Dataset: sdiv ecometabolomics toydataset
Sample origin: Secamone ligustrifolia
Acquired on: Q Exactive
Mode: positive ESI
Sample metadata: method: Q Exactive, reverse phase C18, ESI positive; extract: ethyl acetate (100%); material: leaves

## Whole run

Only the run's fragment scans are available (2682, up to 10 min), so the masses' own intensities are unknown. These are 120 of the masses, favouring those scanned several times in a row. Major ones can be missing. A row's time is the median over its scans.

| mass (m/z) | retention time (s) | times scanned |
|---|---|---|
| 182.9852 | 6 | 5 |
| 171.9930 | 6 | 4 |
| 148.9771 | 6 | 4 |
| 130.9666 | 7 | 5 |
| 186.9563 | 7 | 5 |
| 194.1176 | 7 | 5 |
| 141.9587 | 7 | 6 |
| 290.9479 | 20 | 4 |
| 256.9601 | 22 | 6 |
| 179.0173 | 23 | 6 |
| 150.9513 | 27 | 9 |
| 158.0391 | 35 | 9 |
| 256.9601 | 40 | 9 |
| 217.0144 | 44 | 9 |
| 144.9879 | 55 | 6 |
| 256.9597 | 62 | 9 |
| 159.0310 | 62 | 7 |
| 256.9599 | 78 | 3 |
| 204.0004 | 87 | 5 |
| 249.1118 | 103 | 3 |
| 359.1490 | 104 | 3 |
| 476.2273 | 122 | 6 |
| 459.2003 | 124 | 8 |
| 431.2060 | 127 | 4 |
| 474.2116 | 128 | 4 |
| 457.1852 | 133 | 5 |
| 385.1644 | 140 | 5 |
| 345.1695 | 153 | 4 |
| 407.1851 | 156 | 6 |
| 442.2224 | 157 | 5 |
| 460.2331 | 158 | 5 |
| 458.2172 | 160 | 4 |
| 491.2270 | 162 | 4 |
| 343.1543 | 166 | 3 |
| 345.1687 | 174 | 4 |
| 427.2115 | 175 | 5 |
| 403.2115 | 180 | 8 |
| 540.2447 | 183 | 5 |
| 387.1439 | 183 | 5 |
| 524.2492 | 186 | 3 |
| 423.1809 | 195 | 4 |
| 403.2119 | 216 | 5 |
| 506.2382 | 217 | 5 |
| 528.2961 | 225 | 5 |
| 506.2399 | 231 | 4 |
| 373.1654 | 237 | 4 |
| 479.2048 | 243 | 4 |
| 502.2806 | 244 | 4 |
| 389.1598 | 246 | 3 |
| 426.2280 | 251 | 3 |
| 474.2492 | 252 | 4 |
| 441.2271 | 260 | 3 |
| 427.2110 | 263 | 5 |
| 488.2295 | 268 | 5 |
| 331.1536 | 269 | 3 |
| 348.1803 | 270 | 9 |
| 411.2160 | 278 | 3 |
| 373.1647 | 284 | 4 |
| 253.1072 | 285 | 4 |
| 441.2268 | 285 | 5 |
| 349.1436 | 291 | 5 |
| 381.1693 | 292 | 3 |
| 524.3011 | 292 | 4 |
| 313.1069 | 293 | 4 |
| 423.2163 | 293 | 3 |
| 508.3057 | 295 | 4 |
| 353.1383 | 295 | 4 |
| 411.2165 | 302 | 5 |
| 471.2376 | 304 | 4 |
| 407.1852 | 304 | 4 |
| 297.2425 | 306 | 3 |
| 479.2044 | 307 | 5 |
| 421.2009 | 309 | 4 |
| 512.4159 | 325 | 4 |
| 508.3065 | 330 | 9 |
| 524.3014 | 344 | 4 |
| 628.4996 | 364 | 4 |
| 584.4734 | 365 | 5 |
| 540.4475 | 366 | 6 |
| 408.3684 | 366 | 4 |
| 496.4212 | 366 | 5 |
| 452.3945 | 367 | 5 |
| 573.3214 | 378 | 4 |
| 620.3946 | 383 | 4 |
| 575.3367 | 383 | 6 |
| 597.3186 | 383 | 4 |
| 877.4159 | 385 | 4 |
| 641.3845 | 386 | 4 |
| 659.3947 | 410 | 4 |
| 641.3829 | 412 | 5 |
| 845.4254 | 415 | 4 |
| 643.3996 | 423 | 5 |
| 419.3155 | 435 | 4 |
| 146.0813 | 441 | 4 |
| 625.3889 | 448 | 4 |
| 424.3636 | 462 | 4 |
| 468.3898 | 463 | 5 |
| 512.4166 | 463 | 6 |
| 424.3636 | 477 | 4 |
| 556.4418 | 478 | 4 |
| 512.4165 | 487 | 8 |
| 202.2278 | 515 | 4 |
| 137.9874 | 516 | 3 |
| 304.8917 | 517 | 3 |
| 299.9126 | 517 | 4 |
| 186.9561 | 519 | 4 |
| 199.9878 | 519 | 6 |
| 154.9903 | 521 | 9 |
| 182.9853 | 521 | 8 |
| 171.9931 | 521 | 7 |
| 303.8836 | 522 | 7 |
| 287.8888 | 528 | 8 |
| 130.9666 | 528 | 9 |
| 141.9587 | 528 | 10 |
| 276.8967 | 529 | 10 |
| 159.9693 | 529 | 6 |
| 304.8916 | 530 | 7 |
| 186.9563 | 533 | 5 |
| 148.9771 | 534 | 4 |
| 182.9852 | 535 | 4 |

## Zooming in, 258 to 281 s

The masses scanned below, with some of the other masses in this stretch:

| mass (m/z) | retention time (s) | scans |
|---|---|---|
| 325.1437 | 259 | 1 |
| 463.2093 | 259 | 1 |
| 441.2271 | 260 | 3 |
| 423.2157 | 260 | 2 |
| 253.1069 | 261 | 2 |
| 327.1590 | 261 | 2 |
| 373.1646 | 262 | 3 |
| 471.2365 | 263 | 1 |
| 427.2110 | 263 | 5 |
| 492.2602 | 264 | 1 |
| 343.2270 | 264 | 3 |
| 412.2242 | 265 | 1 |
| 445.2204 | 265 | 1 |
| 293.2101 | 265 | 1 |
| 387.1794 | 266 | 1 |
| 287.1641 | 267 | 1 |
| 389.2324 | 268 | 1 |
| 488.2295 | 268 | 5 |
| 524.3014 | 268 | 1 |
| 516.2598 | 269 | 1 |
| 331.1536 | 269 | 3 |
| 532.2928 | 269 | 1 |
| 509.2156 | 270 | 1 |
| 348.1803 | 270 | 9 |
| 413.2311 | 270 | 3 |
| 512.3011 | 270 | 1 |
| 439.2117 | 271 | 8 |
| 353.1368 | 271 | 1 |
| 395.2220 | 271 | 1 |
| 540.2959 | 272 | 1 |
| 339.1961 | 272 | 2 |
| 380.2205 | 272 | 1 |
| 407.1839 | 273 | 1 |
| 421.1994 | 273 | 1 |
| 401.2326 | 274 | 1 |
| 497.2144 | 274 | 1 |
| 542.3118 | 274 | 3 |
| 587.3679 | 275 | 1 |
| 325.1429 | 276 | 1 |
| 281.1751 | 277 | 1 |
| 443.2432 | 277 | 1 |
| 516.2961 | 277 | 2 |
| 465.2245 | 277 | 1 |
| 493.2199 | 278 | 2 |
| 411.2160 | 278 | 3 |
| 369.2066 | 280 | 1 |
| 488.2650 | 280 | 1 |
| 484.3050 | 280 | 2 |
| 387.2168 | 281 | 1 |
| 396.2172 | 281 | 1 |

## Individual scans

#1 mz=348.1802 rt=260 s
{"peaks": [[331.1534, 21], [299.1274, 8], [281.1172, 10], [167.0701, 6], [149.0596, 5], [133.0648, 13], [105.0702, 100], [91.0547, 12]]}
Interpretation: C19H26NO5+; most likely C19H22O5 as [M+NH4]+. No structure assigned.
Peak formulas, by exact mass:
  167.0701: C9H11O3+
  149.0596: C9H9O2+
  133.0648: C9H9O+
  105.0702: C8H9+
  91.0547: C7H7+

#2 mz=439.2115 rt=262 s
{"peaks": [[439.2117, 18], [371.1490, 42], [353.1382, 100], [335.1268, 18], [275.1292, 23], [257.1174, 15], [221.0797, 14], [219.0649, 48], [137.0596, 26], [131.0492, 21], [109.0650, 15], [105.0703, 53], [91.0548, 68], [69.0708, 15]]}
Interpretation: C26H31O6+; most likely C26H30O6 as [M+H]+. No structure assigned.
Peak formulas, by exact mass:
  439.2117: precursor
  371.1490: C21H23O6+ loss of C5H8
  275.1292: C16H19O4+
  257.1174: C16H17O3+
  137.0596: C8H9O2+
  131.0492: C9H7O+
  109.0650: C7H9O+
  105.0703: C8H9+
  91.0548: C7H7+
  69.0708: C5H9+

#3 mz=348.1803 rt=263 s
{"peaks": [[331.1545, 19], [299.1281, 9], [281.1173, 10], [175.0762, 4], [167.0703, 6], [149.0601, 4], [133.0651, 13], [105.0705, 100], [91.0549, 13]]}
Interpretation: C19H26NO5+; most likely C19H22O5 as [M+NH4]+. No structure assigned.
Peak formulas, by exact mass:
  331.1545: C19H23O5+ loss of NH3
  299.1281: C18H19O4+
  281.1173: C18H17O3+
  175.0762: C11H11O2+
  167.0703: C9H11O3+
  149.0601: C9H9O2+
  133.0651: C9H9O+
  105.0705: C8H9+
  91.0549: C7H7+

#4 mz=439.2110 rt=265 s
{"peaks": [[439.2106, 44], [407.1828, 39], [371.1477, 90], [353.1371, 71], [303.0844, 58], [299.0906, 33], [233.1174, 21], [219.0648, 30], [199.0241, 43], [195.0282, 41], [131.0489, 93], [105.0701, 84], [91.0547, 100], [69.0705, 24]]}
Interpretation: Ion formula probably C26H31O6+. A better scan would help confirm this.

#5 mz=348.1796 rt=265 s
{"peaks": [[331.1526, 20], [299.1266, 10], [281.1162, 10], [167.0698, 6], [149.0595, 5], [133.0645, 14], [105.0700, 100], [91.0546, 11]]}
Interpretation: C19H26NO5+; most likely C19H22O5 as [M+NH4]+. No structure assigned.
Peak formulas, by exact mass:
  149.0595: C9H9O2+
  133.0645: C9H9O+
  105.0700: C8H9+
  91.0546: C7H7+

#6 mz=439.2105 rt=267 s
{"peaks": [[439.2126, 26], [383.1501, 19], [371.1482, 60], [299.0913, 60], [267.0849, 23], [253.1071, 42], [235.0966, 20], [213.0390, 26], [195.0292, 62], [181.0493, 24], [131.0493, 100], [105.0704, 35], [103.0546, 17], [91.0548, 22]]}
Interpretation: C26H31O6+; most likely C26H30O6 as [M+H]+. No structure assigned.
Peak formulas, by exact mass:
  439.2126: precursor
  383.1501: C22H23O6+ loss of C4H8
  253.1071: C13H17O5+
  235.0966: C13H15O4+
  195.0292: C9H7O5+
  131.0493: C9H7O+
  105.0704: C8H9+
  103.0546: C8H7+
  91.0548: C7H7+

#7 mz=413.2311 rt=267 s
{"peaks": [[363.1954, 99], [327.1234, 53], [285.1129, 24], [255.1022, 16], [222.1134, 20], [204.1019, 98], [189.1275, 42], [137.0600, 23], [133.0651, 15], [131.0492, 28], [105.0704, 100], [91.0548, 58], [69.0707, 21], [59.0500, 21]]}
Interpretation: Ion formula probably C25H33O5+. A better scan would help confirm this.
Peak formulas, by exact mass:
  327.1234: C19H19O5+ loss of C6H14
  285.1129: C17H17O4+
  255.1022: C16H15O3+
  189.1275: C13H17O+
  137.0600: C8H9O2+
  133.0651: C9H9O+
  131.0492: C9H7O+
  105.0704: C8H9+
  91.0548: C7H7+
  69.0707: C5H9+
  59.0500: C3H7O+

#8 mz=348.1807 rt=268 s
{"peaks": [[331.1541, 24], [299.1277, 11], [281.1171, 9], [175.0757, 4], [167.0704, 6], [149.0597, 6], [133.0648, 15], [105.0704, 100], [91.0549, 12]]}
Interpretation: C19H26NO5+; most likely C19H22O5 as [M+NH4]+. No structure assigned.
Peak formulas, by exact mass:
  331.1541: C19H23O5+ loss of NH3
  175.0757: C11H11O2+
  167.0704: C9H11O3+
  149.0597: C9H9O2+
  133.0648: C9H9O+
  105.0704: C8H9+
  91.0549: C7H7+

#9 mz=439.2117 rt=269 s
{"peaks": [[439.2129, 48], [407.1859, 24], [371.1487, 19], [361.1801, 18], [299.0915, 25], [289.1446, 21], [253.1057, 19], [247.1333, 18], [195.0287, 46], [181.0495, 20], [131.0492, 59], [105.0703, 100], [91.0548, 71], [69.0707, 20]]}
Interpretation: C26H31O6+; most likely C26H30O6 as [M+H]+. No structure assigned.
Peak formulas, by exact mass:
  439.2129: precursor
  407.1859: C25H27O5+ loss of CH4O
  361.1801: C24H25O3+ loss of C2H6O3
  299.0915: C17H15O5+
  289.1446: C17H21O4+
  247.1333: C15H19O3+
  195.0287: C9H7O5+
  181.0495: C9H9O4+
  131.0492: C9H7O+
  105.0703: C8H9+
  91.0548: C7H7+
  69.0707: C5H9+

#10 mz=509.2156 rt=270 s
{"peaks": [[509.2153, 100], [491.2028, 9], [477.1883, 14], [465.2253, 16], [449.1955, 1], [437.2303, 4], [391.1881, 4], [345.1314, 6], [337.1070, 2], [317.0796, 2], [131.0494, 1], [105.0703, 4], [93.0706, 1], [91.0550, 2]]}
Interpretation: Low-mass fragments fit 105.0703 C8H9+, 93.0706 C7H9+, 91.0550 C7H7+. Formula: undetermined. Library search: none.

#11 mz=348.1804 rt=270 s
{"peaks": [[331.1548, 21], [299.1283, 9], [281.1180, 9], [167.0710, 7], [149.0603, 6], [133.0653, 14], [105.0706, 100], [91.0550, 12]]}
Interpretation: C19H26NO5+; most likely C19H22O5 as [M+NH4]+. No structure assigned.
Peak formulas, by exact mass:
  331.1548: C19H23O5+ loss of NH3
  299.1283: C18H19O4+
  281.1180: C18H17O3+
  167.0710: C9H11O3+
  149.0603: C9H9O2+
  133.0653: C9H9O+
  105.0706: C8H9+
  91.0550: C7H7+

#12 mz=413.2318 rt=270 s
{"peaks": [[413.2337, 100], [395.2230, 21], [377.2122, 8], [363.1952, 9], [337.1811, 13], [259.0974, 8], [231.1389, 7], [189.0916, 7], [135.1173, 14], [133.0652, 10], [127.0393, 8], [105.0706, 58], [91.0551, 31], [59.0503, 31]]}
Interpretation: Ion formula probably C25H33O5+.
Peak formulas, by exact mass:
  413.2337: precursor
  395.2230: C25H31O4+ loss of H2O
  377.2122: C25H29O3+ loss of 2 H2O
  337.1811: C22H25O3+ loss of C3H8O2
  259.0974: C15H15O4+
  231.1389: C15H19O2+
  189.0916: C12H13O2+
  135.1173: C10H15+
  133.0652: C9H9O+
  127.0393: C6H7O3+
  105.0706: C8H9+
  91.0551: C7H7+
  59.0503: C3H7O+

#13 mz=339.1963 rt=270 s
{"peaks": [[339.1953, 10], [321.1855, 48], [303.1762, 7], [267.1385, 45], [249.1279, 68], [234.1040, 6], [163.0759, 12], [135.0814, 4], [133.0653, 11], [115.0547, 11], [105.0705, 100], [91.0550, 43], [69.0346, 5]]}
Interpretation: The ion is C22H27O3+.
Peak formulas, by exact mass:
  339.1953: precursor
  321.1855: C22H25O2+ loss of H2O
  303.1762: C22H23O+ loss of 2 H2O
  267.1385: C18H19O2+ loss of C4H8O
  249.1279: C18H17O+ loss of C4H10O2
  163.0759: C10H11O2+
  135.0814: C9H11O+
  133.0653: C9H9O+
  115.0547: C9H7+
  105.0705: C8H9+
  91.0550: C7H7+
  69.0346: C4H5O+

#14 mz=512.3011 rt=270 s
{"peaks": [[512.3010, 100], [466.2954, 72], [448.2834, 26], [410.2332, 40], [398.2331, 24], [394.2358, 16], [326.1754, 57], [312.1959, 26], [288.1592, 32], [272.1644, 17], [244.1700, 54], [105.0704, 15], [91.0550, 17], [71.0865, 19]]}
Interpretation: Ion formula probably C30H42NO6+.
Peak formulas, by exact mass:
  512.3010: precursor
  466.2954: C29H40NO4+ loss of CH2O2
  448.2834: C26H40O6+•
  410.2332: C25H32NO4+
  398.2331: C24H32NO4+
  394.2358: C22H34O6+•
  326.1754: C20H24NO3+
  312.1959: C20H26NO2+
  244.1700: C16H22NO+
  105.0704: C8H9+
  91.0550: C7H7+
  71.0865: C5H11+

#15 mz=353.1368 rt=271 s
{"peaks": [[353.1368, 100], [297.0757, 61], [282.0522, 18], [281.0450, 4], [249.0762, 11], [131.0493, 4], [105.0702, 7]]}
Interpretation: Comes out with scan 1, and the two masses fit one molecule, C19H22O5, as [M+NH4]+ there and [M+Na]+ here. From this scan alone: Mass differences fit C4H8 to 297.0757. Low-mass fragments fit 105.0702 C8H9+. Candidate ion formulas, none certain: C21H21O5+, score 0.39. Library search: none.

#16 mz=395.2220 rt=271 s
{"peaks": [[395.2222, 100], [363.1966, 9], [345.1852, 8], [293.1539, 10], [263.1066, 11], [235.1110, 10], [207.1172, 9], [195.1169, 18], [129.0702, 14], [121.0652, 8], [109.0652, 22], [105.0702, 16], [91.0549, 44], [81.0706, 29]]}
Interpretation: Ion formula probably C25H31O4+.
Peak formulas, by exact mass:
  395.2222: precursor
  363.1966: C24H27O3+ loss of CH4O
  345.1852: C24H25O2+
  293.1539: C20H21O2+
  207.1172: C16H15+
  195.1169: C15H15+
  129.0702: C10H9+
  121.0652: C8H9O+
  109.0652: C7H9O+
  105.0702: C8H9+
  91.0549: C7H7+
  81.0706: C6H9+

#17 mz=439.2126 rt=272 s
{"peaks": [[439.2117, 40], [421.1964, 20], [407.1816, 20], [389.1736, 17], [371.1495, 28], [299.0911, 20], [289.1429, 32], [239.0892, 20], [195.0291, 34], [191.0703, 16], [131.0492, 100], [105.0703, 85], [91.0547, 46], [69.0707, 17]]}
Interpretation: Ion formula probably C26H31O6+. A better scan would help confirm this.
Peak formulas, by exact mass:
  439.2117: precursor
  371.1495: C21H23O6+ loss of C5H8
  195.0291: C9H7O5+
  191.0703: C11H11O3+
  131.0492: C9H7O+
  105.0703: C8H9+
  91.0547: C7H7+
  69.0707: C5H9+

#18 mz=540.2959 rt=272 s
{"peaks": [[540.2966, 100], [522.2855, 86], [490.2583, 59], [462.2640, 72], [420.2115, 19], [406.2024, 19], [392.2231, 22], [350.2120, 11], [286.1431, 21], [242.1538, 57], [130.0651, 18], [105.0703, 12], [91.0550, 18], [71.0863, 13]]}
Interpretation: Ion formula probably C31H42NO7+.
Peak formulas, by exact mass:
  540.2966: precursor
  522.2855: C31H40NO6+ loss of H2O
  462.2640: C29H36NO4+ loss of C2H6O3
  420.2115: C30H28O2+•
  406.2024: C25H28NO4+
  392.2231: C25H30NO3+
  350.2120: C23H28NO2+
  286.1431: C14H22O6+•
  130.0651: C9H8N+
  105.0703: C8H9+
  91.0550: C7H7+
  71.0863: C5H11+

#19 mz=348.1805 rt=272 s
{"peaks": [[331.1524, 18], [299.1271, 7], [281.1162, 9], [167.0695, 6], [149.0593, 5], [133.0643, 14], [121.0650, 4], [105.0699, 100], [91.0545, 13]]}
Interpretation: The ion is C19H26NO5+. Another ion of the same compound would help confirm this.
Peak formulas, by exact mass:
  121.0650: C8H9O+
  105.0699: C8H9+
  91.0545: C7H7+

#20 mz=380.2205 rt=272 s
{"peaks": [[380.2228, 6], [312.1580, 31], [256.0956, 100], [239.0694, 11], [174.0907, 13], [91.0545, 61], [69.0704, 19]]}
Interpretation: Low-mass fragments fit 91.0545 C7H7+, 69.0704 C5H9+. Candidate ion formulas, none certain: C17H35NO6P+, score 0.11. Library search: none.

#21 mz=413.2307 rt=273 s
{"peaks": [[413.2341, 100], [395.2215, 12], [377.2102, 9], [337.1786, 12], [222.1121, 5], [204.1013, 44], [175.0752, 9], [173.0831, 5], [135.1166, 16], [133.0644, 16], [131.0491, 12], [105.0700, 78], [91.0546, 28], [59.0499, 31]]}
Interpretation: Ion formula probably C25H33O5+.
Peak formulas, by exact mass:
  413.2341: precursor
  175.0752: C11H11O2+
  135.1166: C10H15+
  133.0644: C9H9O+
  131.0491: C9H7O+
  105.0700: C8H9+
  91.0546: C7H7+
  59.0499: C3H7O+

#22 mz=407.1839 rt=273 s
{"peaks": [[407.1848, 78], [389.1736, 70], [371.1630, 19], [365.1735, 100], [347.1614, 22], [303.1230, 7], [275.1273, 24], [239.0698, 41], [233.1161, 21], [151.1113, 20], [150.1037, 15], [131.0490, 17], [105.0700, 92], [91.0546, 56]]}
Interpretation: Ion formula probably C25H27O5+. A better scan would help confirm this.

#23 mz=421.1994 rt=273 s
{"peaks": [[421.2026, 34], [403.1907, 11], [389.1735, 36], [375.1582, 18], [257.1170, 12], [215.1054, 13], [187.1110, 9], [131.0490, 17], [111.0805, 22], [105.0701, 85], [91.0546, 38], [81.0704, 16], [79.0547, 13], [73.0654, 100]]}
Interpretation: Ion formula probably C26H29O5+. Another ion of the same compound would help confirm this.
Peak formulas, by exact mass:
  421.2026: precursor
  403.1907: C26H27O4+ loss of H2O
  131.0490: C9H7O+
  111.0805: C7H11O+
  105.0701: C8H9+
  91.0546: C7H7+
  81.0704: C6H9+
  79.0547: C6H7+
  73.0654: C4H9O+

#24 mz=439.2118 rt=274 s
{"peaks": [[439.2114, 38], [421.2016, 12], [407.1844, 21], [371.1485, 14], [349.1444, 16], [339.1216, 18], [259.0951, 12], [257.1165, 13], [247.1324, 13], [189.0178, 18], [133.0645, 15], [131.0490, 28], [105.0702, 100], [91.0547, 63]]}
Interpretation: Ion formula probably C26H31O6+.
Peak formulas, by exact mass:
  439.2114: precursor
  421.2016: C26H29O5+ loss of H2O
  349.1444: C22H21O4+ loss of C4H10O2
  133.0645: C9H9O+
  131.0490: C9H7O+
  105.0702: C8H9+
  91.0547: C7H7+

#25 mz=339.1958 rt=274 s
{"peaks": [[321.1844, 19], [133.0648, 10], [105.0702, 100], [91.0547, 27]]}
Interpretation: The ion is C22H27O3+.
Peak formulas, by exact mass:
  133.0648: C9H9O+
  105.0702: C8H9+
  91.0547: C7H7+

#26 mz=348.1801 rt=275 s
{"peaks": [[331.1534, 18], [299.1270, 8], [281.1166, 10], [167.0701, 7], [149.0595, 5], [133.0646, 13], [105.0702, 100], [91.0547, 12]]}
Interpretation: C19H26NO5+; most likely C19H22O5 as [M+NH4]+. No structure assigned.
Peak formulas, by exact mass:
  167.0701: C9H11O3+
  149.0595: C9H9O2+
  133.0646: C9H9O+
  105.0702: C8H9+
  91.0547: C7H7+

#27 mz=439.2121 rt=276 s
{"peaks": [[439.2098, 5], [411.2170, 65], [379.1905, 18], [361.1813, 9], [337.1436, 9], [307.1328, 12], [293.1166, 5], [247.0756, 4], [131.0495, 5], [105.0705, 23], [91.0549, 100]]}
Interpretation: Ion formula probably C26H31O6+. A better scan would help confirm this.
Peak formulas, by exact mass:
  439.2098: precursor
  411.2170: C25H31O5+ loss of CO
  379.1905: C24H27O4+ loss of C2H4O2
  361.1813: C24H25O3+ loss of C2H6O3
  337.1436: C21H21O4+
  247.0756: C17H11O2+
  131.0495: C9H7O+
  105.0705: C8H9+
  91.0549: C7H7+

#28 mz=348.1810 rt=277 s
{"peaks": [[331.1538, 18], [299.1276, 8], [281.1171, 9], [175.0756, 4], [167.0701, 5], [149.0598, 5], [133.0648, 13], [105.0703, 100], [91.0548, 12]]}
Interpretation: C19H26NO5+; most likely C19H22O5 as [M+NH4]+. No structure assigned.
Peak formulas, by exact mass:
  175.0756: C11H11O2+
  167.0701: C9H11O3+
  149.0598: C9H9O2+
  133.0648: C9H9O+
  105.0703: C8H9+
  91.0548: C7H7+

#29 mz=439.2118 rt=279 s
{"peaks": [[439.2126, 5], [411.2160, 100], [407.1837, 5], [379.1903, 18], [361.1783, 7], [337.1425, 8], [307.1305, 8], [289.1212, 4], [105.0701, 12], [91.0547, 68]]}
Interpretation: Ion formula probably C26H31O6+. A better scan would help confirm this.

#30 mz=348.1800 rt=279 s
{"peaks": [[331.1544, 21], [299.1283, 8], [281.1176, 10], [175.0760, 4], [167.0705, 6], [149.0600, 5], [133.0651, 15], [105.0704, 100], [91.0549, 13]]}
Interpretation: C19H26NO5+; most likely C19H22O5 as [M+NH4]+. No structure assigned.
Peak formulas, by exact mass:
  331.1544: C19H23O5+ loss of NH3
  299.1283: C18H19O4+
  281.1176: C18H17O3+
  175.0760: C11H11O2+
  167.0705: C9H11O3+
  149.0600: C9H9O2+
  133.0651: C9H9O+
  105.0704: C8H9+
  91.0549: C7H7+

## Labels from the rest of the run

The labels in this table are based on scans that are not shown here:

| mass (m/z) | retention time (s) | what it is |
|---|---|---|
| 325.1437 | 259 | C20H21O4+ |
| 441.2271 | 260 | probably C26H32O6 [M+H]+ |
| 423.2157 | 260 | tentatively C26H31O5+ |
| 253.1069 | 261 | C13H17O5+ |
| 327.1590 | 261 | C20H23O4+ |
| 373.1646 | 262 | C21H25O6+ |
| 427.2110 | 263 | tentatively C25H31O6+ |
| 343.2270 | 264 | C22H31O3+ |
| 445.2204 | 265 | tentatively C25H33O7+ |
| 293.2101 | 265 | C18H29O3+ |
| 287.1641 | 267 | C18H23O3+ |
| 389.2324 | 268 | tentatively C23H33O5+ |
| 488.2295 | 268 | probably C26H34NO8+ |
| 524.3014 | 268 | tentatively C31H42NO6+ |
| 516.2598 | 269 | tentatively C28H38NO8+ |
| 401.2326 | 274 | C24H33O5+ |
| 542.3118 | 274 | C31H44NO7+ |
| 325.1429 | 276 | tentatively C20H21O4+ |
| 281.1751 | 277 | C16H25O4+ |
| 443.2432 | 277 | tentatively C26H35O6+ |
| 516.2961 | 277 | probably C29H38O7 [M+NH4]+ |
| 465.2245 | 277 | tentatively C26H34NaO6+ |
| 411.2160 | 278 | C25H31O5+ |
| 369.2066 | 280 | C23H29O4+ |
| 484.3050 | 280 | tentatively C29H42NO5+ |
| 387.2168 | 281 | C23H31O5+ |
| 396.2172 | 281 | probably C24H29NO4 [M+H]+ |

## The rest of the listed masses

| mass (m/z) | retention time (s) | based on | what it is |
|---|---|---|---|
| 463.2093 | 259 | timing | probably [M+Na]+ of the molecule that gives 441.2271 (C26H32O6) |
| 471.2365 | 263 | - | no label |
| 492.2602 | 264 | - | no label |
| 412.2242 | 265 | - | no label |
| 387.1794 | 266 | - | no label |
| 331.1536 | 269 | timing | probably [M+H]+ of the molecule that gives 348.1803 (C19H22O5) |
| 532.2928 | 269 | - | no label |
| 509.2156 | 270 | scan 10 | no label |
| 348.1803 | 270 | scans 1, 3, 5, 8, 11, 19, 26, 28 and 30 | probably C19H22O5 [M+NH4]+ |
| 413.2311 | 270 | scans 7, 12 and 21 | tentatively C25H33O5+ |
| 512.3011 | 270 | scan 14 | tentatively C30H42NO6+ |
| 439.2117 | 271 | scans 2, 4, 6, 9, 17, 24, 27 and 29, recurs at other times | probably C26H30O6 [M+H]+ (perhaps background, or a peak's tail) |
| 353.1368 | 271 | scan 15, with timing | probably [M+Na]+ of the molecule that gives 348.1803 (C19H22O5) |
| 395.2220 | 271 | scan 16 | tentatively C25H31O4+ |
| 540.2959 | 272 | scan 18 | tentatively C31H42NO7+ |
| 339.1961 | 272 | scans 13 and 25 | C22H27O3+ |
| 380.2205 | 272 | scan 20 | no label |
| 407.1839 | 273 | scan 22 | tentatively C25H27O5+ |
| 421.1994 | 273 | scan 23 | tentatively C26H29O5+ |
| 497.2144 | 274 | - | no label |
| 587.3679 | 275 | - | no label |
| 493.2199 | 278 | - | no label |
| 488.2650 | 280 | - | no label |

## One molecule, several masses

- At 260 s, 2 masses probably come from one molecule, C26H32O6: 441.2271 [M+H]+ and 463.2093 [M+Na]+.
- At 270 s, 3 masses probably come from one molecule, C19H22O5: 348.1803 [M+NH4]+, 331.1536 [M+H]+ and 353.1368 [M+Na]+.